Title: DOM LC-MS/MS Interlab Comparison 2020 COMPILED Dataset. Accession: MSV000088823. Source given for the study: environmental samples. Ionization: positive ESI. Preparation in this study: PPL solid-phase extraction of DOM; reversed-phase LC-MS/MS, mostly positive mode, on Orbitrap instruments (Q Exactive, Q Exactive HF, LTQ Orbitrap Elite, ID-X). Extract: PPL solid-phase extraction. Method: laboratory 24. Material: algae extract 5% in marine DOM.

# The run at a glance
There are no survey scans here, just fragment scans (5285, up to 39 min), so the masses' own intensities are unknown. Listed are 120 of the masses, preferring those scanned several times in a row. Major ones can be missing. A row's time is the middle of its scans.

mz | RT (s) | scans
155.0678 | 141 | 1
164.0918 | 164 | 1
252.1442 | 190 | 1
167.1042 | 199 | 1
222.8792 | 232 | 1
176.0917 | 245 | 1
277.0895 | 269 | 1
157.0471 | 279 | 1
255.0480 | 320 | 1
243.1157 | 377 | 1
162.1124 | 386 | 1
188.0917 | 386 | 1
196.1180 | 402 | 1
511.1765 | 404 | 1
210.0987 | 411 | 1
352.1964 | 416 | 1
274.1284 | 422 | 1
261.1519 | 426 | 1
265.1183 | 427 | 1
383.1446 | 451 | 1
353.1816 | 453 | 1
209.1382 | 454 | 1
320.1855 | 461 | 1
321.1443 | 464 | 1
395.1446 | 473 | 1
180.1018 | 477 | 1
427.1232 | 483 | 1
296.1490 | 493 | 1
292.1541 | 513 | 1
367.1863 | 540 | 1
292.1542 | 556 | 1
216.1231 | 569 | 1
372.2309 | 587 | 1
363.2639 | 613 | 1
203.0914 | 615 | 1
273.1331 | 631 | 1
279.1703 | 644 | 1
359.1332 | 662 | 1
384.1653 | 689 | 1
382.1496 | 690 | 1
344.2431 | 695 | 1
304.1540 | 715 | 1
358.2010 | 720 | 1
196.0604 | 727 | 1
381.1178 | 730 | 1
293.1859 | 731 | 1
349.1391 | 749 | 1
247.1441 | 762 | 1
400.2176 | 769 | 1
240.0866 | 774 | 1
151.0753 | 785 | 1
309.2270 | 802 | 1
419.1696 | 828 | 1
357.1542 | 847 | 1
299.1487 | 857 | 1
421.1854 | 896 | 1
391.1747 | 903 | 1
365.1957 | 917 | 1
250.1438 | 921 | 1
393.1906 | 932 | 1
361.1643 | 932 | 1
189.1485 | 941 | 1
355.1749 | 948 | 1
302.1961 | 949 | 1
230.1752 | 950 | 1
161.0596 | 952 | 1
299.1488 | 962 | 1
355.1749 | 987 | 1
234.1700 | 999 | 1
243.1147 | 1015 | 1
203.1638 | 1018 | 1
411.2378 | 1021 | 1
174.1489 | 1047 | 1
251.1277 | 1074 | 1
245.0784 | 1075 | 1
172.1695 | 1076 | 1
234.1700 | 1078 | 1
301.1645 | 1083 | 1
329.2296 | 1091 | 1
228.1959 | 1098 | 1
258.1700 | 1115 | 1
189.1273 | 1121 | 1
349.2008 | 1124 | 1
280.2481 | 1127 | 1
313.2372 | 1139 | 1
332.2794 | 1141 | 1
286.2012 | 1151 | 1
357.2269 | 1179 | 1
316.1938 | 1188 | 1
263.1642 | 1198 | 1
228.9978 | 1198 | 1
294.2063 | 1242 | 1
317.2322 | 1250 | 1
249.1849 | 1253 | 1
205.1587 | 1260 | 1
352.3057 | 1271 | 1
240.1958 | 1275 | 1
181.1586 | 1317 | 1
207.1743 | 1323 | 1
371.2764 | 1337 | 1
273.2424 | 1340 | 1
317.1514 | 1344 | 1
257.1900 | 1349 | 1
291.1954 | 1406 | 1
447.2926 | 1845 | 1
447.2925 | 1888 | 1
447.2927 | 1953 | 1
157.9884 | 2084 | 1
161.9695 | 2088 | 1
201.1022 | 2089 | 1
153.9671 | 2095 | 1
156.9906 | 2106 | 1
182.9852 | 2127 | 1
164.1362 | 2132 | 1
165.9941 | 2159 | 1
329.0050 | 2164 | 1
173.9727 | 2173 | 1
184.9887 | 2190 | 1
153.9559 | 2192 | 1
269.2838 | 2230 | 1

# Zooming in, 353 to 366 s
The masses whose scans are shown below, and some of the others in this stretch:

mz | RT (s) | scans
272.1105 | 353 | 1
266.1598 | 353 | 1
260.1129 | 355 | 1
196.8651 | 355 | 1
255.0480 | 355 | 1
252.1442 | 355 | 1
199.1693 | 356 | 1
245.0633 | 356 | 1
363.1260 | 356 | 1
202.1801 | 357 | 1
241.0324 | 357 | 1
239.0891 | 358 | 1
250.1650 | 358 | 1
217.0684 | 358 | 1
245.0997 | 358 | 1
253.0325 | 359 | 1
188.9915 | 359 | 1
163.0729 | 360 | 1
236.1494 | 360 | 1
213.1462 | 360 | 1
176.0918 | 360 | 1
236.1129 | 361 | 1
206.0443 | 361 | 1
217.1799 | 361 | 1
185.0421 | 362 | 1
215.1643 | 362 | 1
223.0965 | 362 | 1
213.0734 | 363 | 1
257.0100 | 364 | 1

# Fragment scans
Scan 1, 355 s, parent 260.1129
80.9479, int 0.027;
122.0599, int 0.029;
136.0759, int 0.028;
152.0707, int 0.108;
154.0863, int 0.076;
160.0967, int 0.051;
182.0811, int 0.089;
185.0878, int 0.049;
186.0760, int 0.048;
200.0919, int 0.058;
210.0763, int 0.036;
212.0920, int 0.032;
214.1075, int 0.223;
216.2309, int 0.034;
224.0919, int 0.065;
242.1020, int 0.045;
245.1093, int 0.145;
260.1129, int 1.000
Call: Likely formula C11H17NO6 ([M+H]+, ion C11H18NO6+).
Fragment ions:
m/z 122.0599 C7H8NO+
m/z 136.0759 C8H10NO+
m/z 152.0707 C8H10NO2+
m/z 154.0863 C8H12NO2+
m/z 160.0967 C7H14NO3+
m/z 182.0811 C9H12NO3+ (C2H6O3 lost)
m/z 186.0760 C8H12NO4+ (C3H6O2 lost)
m/z 200.0919 C9H14NO4+ (C2H4O2 lost)
m/z 210.0763 C10H12NO4+
m/z 212.0920 C10H14NO4+ (CH4O2 lost)
m/z 214.1075 C10H16NO4+ (CH2O2 lost)
m/z 224.0919 C11H14NO4+ (2 H2O lost)
m/z 242.1020 C11H16NO5+ (H2O lost)
m/z 260.1129 C11H18NO6+ (precursor)

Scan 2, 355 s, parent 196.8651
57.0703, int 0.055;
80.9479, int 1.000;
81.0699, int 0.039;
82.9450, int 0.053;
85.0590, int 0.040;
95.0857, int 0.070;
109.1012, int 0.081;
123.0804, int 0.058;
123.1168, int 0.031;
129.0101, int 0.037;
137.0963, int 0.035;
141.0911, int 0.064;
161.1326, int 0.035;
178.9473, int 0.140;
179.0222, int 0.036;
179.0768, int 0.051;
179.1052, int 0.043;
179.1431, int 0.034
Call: Formula: undetermined. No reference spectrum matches.

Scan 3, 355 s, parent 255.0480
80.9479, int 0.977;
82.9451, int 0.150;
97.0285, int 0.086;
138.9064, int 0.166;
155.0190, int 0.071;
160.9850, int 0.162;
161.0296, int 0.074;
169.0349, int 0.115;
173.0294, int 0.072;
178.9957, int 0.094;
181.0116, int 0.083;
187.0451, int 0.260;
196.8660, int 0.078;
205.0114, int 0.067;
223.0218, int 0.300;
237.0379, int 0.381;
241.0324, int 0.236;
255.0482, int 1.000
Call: Losses from the precursor: H2O to 237.0379, CH4O to 223.0218. Small ions: 97.0285 C5H5O2+. Formula: undetermined. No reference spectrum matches.

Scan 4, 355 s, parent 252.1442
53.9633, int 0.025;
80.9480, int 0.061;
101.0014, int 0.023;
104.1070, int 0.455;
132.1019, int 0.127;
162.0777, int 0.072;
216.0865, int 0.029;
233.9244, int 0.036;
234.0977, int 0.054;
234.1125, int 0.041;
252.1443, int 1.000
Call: Small ions: 162.0777 C7H8N5+, 132.1019 C6H14NO2+, 104.1070 C5H14NO+. Formula candidates: C10H22NO6+ 0.31. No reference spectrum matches.

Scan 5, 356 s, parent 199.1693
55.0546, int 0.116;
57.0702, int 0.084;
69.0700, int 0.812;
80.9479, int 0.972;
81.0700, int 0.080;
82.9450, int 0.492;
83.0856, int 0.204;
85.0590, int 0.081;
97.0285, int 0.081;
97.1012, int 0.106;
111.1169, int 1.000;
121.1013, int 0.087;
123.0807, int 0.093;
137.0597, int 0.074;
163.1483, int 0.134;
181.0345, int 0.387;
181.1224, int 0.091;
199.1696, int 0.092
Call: Composition C12H23O2+; not identified further.
Fragment ions:
m/z 55.0546 C4H7+
m/z 57.0702 C4H9+
m/z 69.0700 C5H9+
m/z 81.0700 C6H9+
m/z 83.0856 C6H11+
m/z 97.1012 C7H13+
m/z 111.1169 C8H15+ (C4H8O2 lost)
m/z 121.1013 C9H13+
m/z 163.1483 C12H19+ (2 H2O lost)
m/z 199.1696 C12H23O2+ (precursor)

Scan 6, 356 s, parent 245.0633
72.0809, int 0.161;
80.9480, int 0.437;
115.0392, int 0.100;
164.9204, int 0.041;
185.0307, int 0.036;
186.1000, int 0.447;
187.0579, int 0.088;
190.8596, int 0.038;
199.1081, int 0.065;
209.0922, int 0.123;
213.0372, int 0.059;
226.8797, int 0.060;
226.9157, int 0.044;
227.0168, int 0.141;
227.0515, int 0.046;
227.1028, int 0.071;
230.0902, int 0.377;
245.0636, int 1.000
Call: Losses from the precursor: CH4O to 213.0372. Small ions: 115.0392 C5H7O3+. Formula: undetermined. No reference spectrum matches.

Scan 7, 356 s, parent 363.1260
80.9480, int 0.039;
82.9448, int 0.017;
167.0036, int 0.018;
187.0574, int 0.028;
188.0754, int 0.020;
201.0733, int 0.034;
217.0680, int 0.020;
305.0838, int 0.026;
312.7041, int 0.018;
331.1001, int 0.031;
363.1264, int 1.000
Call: Likely formula C13H24O10 ([M+Na]+, ion C13H24NaO10+). Likely class: Organooxygen compounds.
Fragment ions:
m/z 187.0574 C6H12NaO5+
m/z 201.0733 C7H14NaO5+
m/z 217.0680 C7H14NaO6+
m/z 305.0838 C10H18NaO9+ (C3H6O lost)
m/z 331.1001 C12H20NaO9+ (CH4O lost)
m/z 363.1264 C13H24NaO10+ (precursor)

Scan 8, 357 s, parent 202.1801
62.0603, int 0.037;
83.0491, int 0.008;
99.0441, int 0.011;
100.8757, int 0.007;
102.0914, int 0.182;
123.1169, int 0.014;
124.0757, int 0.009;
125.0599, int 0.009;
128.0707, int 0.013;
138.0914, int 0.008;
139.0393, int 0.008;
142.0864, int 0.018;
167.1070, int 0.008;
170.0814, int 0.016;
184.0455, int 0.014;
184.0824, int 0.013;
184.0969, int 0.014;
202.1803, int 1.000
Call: Composition C11H24NO2+; not identified further. Another ion of the same compound would help confirm this.
Fragment ions:
m/z 83.0491 C5H7O+
m/z 99.0441 C5H7O2+
m/z 123.1169 C9H15+
m/z 202.1803 C11H24NO2+ (precursor)

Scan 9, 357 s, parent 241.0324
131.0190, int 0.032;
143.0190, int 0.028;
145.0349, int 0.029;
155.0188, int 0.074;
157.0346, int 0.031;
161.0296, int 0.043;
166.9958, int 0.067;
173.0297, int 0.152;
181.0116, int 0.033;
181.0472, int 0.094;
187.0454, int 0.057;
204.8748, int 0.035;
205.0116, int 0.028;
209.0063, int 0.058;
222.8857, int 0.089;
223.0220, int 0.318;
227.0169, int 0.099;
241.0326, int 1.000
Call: Losses from the precursor: H2O to 223.0220, CH4O to 209.0063, C2H4O2 to 181.0116. Formula: undetermined. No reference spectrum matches.

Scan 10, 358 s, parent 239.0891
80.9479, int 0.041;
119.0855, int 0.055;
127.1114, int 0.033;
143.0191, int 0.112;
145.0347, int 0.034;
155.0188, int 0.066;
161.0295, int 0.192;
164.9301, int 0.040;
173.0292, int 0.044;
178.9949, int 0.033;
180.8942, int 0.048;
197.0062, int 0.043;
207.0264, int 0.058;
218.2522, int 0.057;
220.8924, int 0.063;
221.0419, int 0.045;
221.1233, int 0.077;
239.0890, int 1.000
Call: Tentative composition C10H16NaO5+. Another ion of the same compound would help confirm this.

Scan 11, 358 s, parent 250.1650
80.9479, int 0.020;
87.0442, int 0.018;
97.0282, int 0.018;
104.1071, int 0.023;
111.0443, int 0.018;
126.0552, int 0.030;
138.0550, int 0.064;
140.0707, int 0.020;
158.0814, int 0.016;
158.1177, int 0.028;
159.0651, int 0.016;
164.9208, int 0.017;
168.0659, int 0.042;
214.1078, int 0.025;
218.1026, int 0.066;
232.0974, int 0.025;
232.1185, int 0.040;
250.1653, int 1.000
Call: Losses from the precursor: C6H10O4 to 104.1071. Small ions: 158.1177 C8H16NO2+, 104.1071 C5H14NO+, 87.0442 C4H7O2+. Formula: undetermined. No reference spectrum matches.

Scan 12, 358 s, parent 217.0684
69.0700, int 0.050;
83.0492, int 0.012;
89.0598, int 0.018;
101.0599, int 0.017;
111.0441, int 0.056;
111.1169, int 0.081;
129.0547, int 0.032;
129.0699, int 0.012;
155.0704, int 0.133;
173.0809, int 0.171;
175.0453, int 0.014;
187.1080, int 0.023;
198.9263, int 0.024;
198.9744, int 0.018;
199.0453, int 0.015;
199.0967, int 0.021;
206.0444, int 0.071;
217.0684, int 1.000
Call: Tentative composition C7H14NaO6+. This spectrum alone may not be enough to confirm it.

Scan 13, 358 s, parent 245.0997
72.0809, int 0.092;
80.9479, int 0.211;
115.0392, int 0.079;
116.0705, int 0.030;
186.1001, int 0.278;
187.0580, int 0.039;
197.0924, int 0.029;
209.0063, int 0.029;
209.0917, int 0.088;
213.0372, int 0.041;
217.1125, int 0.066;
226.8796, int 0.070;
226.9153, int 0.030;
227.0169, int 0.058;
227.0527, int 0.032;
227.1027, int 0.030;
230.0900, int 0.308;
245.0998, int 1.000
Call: Small ions: 116.0705 C5H10NO2+, 72.0809 C4H10N+. Formula: undetermined. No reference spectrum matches.

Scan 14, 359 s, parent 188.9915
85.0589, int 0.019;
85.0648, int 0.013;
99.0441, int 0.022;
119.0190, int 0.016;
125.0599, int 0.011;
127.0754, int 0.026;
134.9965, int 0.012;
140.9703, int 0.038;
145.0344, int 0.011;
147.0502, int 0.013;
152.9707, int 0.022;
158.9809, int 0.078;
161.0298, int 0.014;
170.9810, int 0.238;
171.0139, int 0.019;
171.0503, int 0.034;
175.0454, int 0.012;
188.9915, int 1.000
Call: Losses from the precursor: H2O to 170.9810, CH2O to 158.9809. Formula: undetermined. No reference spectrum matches.

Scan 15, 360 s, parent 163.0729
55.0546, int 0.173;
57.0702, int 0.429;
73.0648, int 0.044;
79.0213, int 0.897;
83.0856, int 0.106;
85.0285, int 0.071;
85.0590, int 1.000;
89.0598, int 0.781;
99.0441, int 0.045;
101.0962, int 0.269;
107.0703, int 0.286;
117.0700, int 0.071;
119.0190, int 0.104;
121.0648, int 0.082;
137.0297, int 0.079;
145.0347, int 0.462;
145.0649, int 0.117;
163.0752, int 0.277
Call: Likely formula C10H10O2 ([M+H]+, ion C10H11O2+).

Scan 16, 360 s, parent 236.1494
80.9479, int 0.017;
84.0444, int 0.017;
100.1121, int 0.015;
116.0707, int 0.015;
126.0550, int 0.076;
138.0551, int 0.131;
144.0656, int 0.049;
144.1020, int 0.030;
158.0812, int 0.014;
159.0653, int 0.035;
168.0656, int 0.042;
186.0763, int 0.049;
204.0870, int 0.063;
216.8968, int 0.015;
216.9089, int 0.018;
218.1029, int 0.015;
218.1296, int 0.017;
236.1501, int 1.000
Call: Small ions: 144.1020 C7H14NO2+, 116.0707 C5H10NO2+, 100.1121 C6H14N+. Formula: undetermined. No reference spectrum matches.

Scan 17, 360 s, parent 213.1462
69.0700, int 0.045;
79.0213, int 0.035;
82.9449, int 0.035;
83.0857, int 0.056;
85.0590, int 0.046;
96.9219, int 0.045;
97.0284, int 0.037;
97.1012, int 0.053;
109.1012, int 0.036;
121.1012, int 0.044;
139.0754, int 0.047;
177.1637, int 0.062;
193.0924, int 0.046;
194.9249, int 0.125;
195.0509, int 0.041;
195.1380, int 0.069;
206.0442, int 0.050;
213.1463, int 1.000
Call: Composition C10H22NaO3+; not identified further. Another ion of the same compound would help confirm this.

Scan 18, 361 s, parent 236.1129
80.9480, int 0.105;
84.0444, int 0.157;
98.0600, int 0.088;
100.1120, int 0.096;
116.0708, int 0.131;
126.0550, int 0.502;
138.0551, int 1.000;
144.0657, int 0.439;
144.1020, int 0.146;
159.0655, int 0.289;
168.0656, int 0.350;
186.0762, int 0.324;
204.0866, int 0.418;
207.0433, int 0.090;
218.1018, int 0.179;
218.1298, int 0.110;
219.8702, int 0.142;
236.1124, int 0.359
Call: Likely formula C9H17NO6 ([M+H]+, ion C9H18NO6+). Likely class: Organooxygen compounds.
Fragment ions:
m/z 84.0444 C4H6NO+
m/z 98.0600 C5H8NO+
m/z 100.1120 C6H14N+
m/z 116.0708 C5H10NO2+
m/z 126.0550 C6H8NO2+
m/z 138.0551 C7H8NO2+
m/z 144.0657 C6H10NO3+ (C3H8O3 lost)
m/z 144.1020 C7H14NO2+ (C2H4O4 lost)
m/z 159.0655 C7H11O4+ (C2H7NO2 lost)
m/z 168.0656 C8H10NO3+
m/z 186.0762 C8H12NO4+
m/z 204.0866 C8H14NO5+ (CH4O lost)
m/z 218.1018 C9H16NO5+ (H2O lost)
m/z 236.1124 C9H18NO6+ (precursor)
Ranked candidates for C9H17NO6 [M+H]+:
COC1C(O)C(CO)OC(O)C1NC(C)=O, p=13%
Methyl 2-acetamido-2-deoxy-glucopyranoside, COC1OC(CO)C(O)C(O)C1NC(C)=O, p=10%
not listed, p=77%

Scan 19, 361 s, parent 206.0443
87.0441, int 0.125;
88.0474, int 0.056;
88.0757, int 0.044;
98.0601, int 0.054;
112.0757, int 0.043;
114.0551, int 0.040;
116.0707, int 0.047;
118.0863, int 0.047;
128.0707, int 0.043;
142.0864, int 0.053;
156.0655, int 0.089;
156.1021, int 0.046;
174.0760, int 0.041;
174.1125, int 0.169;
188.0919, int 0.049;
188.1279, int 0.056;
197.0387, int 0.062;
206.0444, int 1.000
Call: Small ions: 156.0655 C7H10NO3+, 128.0707 C6H10NO2+, 114.0551 C5H8NO2+, 98.0601 C5H8NO+, 87.0441 C4H7O2+. Formula: undetermined. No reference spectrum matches.

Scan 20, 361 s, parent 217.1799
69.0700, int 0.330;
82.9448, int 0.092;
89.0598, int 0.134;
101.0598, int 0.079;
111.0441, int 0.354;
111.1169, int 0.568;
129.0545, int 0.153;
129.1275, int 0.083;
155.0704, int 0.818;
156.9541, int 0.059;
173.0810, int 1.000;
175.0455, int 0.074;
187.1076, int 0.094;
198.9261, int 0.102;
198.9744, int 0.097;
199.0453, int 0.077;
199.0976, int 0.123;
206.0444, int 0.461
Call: Likely formula C12H24O3 ([M+H]+, ion C12H25O3+).

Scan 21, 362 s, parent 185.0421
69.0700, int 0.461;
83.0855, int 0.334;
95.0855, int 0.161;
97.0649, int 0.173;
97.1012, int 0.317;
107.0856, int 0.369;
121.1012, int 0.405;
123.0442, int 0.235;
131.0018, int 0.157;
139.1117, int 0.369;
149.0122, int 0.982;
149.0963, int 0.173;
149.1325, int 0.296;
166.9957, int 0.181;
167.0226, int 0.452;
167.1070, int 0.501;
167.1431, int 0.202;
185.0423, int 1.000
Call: Composition C6H10NaO5+; not identified further.

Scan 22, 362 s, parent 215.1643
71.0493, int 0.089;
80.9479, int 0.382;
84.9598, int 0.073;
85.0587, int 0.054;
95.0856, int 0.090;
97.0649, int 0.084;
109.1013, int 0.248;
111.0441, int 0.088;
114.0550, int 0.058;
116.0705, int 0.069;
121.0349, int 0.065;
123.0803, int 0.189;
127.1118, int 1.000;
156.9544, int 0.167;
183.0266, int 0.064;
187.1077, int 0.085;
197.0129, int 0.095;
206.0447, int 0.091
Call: Tentative composition C12H23O3+.
Fragment ions:
m/z 71.0493 C4H7O+
m/z 95.0856 C7H11+
m/z 97.0649 C6H9O+
m/z 109.1013 C8H13+
m/z 111.0441 C6H7O2+
m/z 127.1118 C8H15O+ (C4H8O2 lost)

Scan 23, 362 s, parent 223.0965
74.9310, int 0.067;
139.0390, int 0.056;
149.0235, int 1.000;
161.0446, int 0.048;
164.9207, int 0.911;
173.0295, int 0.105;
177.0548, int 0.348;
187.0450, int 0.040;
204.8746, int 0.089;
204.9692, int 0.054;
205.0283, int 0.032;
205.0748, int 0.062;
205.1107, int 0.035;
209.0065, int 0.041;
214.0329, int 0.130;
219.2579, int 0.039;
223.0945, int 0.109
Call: [M+H]+ of C12H14O4, probably Diethyl phthalate, CCOC(=O)c1ccccc1C(=O)OCC.
Fragment ions:
m/z 139.0390 C7H7O3+ (C5H8O lost)
m/z 149.0235 C8H5O3+ (C4H10O lost)
m/z 177.0548 C10H9O3+ (C2H6O lost)
m/z 223.0945 C12H15O4+ (precursor)
Ranked candidates for C12H14O4 [M+H]+:
Diethyl phthalate, CCOC(=O)c1ccccc1C(=O)OCC, p=77%
not listed, p=23%

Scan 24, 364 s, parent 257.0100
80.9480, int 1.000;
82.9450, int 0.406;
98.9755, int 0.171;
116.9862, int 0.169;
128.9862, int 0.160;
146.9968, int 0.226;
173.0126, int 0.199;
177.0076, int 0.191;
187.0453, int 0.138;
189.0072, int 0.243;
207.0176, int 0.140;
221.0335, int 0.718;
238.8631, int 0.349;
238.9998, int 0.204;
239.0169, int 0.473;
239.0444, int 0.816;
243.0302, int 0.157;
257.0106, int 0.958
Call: Losses from the precursor: H2O to 238.9998, HCl to 221.0335. Formula: undetermined. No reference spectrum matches.

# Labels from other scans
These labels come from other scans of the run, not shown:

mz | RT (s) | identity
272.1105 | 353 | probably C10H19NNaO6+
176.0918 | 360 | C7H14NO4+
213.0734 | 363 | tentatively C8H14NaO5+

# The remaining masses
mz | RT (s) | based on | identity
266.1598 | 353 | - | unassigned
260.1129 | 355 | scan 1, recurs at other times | probably C11H17NO6 [M+H]+ (perhaps background, or a peak's tail)
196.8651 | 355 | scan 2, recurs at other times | unassigned (perhaps background, or a peak's tail)
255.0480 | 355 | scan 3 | unassigned
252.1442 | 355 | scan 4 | unassigned
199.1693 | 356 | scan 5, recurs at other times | C12H23O2+ (perhaps background, or a peak's tail)
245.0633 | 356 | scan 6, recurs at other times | unassigned (perhaps background, or a peak's tail)
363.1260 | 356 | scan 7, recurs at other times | probably C13H24O10 [M+Na]+ (perhaps background, or a peak's tail)
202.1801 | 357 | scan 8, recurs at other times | probably C11H24NO2+ (perhaps background, or a peak's tail)
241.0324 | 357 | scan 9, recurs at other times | unassigned (perhaps background, or a peak's tail)
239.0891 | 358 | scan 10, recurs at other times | tentatively C10H16NaO5+ (perhaps background, or a peak's tail)
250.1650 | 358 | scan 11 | unassigned
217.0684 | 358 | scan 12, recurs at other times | tentatively C7H14NaO6+ (perhaps background, or a peak's tail)
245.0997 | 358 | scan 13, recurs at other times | unassigned (perhaps background, or a peak's tail)
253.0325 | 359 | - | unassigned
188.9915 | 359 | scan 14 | unassigned
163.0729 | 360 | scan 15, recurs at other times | probably C10H10O2 [M+H]+ (perhaps background, or a peak's tail)
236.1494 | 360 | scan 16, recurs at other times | unassigned (perhaps background, or a peak's tail)
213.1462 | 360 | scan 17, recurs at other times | probably C10H22NaO3+ (perhaps background, or a peak's tail)
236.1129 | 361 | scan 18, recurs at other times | probably C9H17NO6 [M+H]+ (perhaps background, or a peak's tail)
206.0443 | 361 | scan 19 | unassigned
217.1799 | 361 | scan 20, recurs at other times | probably C12H24O3 [M+H]+ (perhaps background, or a peak's tail)
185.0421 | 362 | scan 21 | probably C6H10NaO5+
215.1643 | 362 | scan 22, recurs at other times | tentatively C12H23O3+ (perhaps background, or a peak's tail)
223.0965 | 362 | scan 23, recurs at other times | likely Diethyl phthalate, C12H14O4 [M+H]+, usually a lab contaminant (perhaps background, or a peak's tail)
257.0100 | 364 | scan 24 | unassigned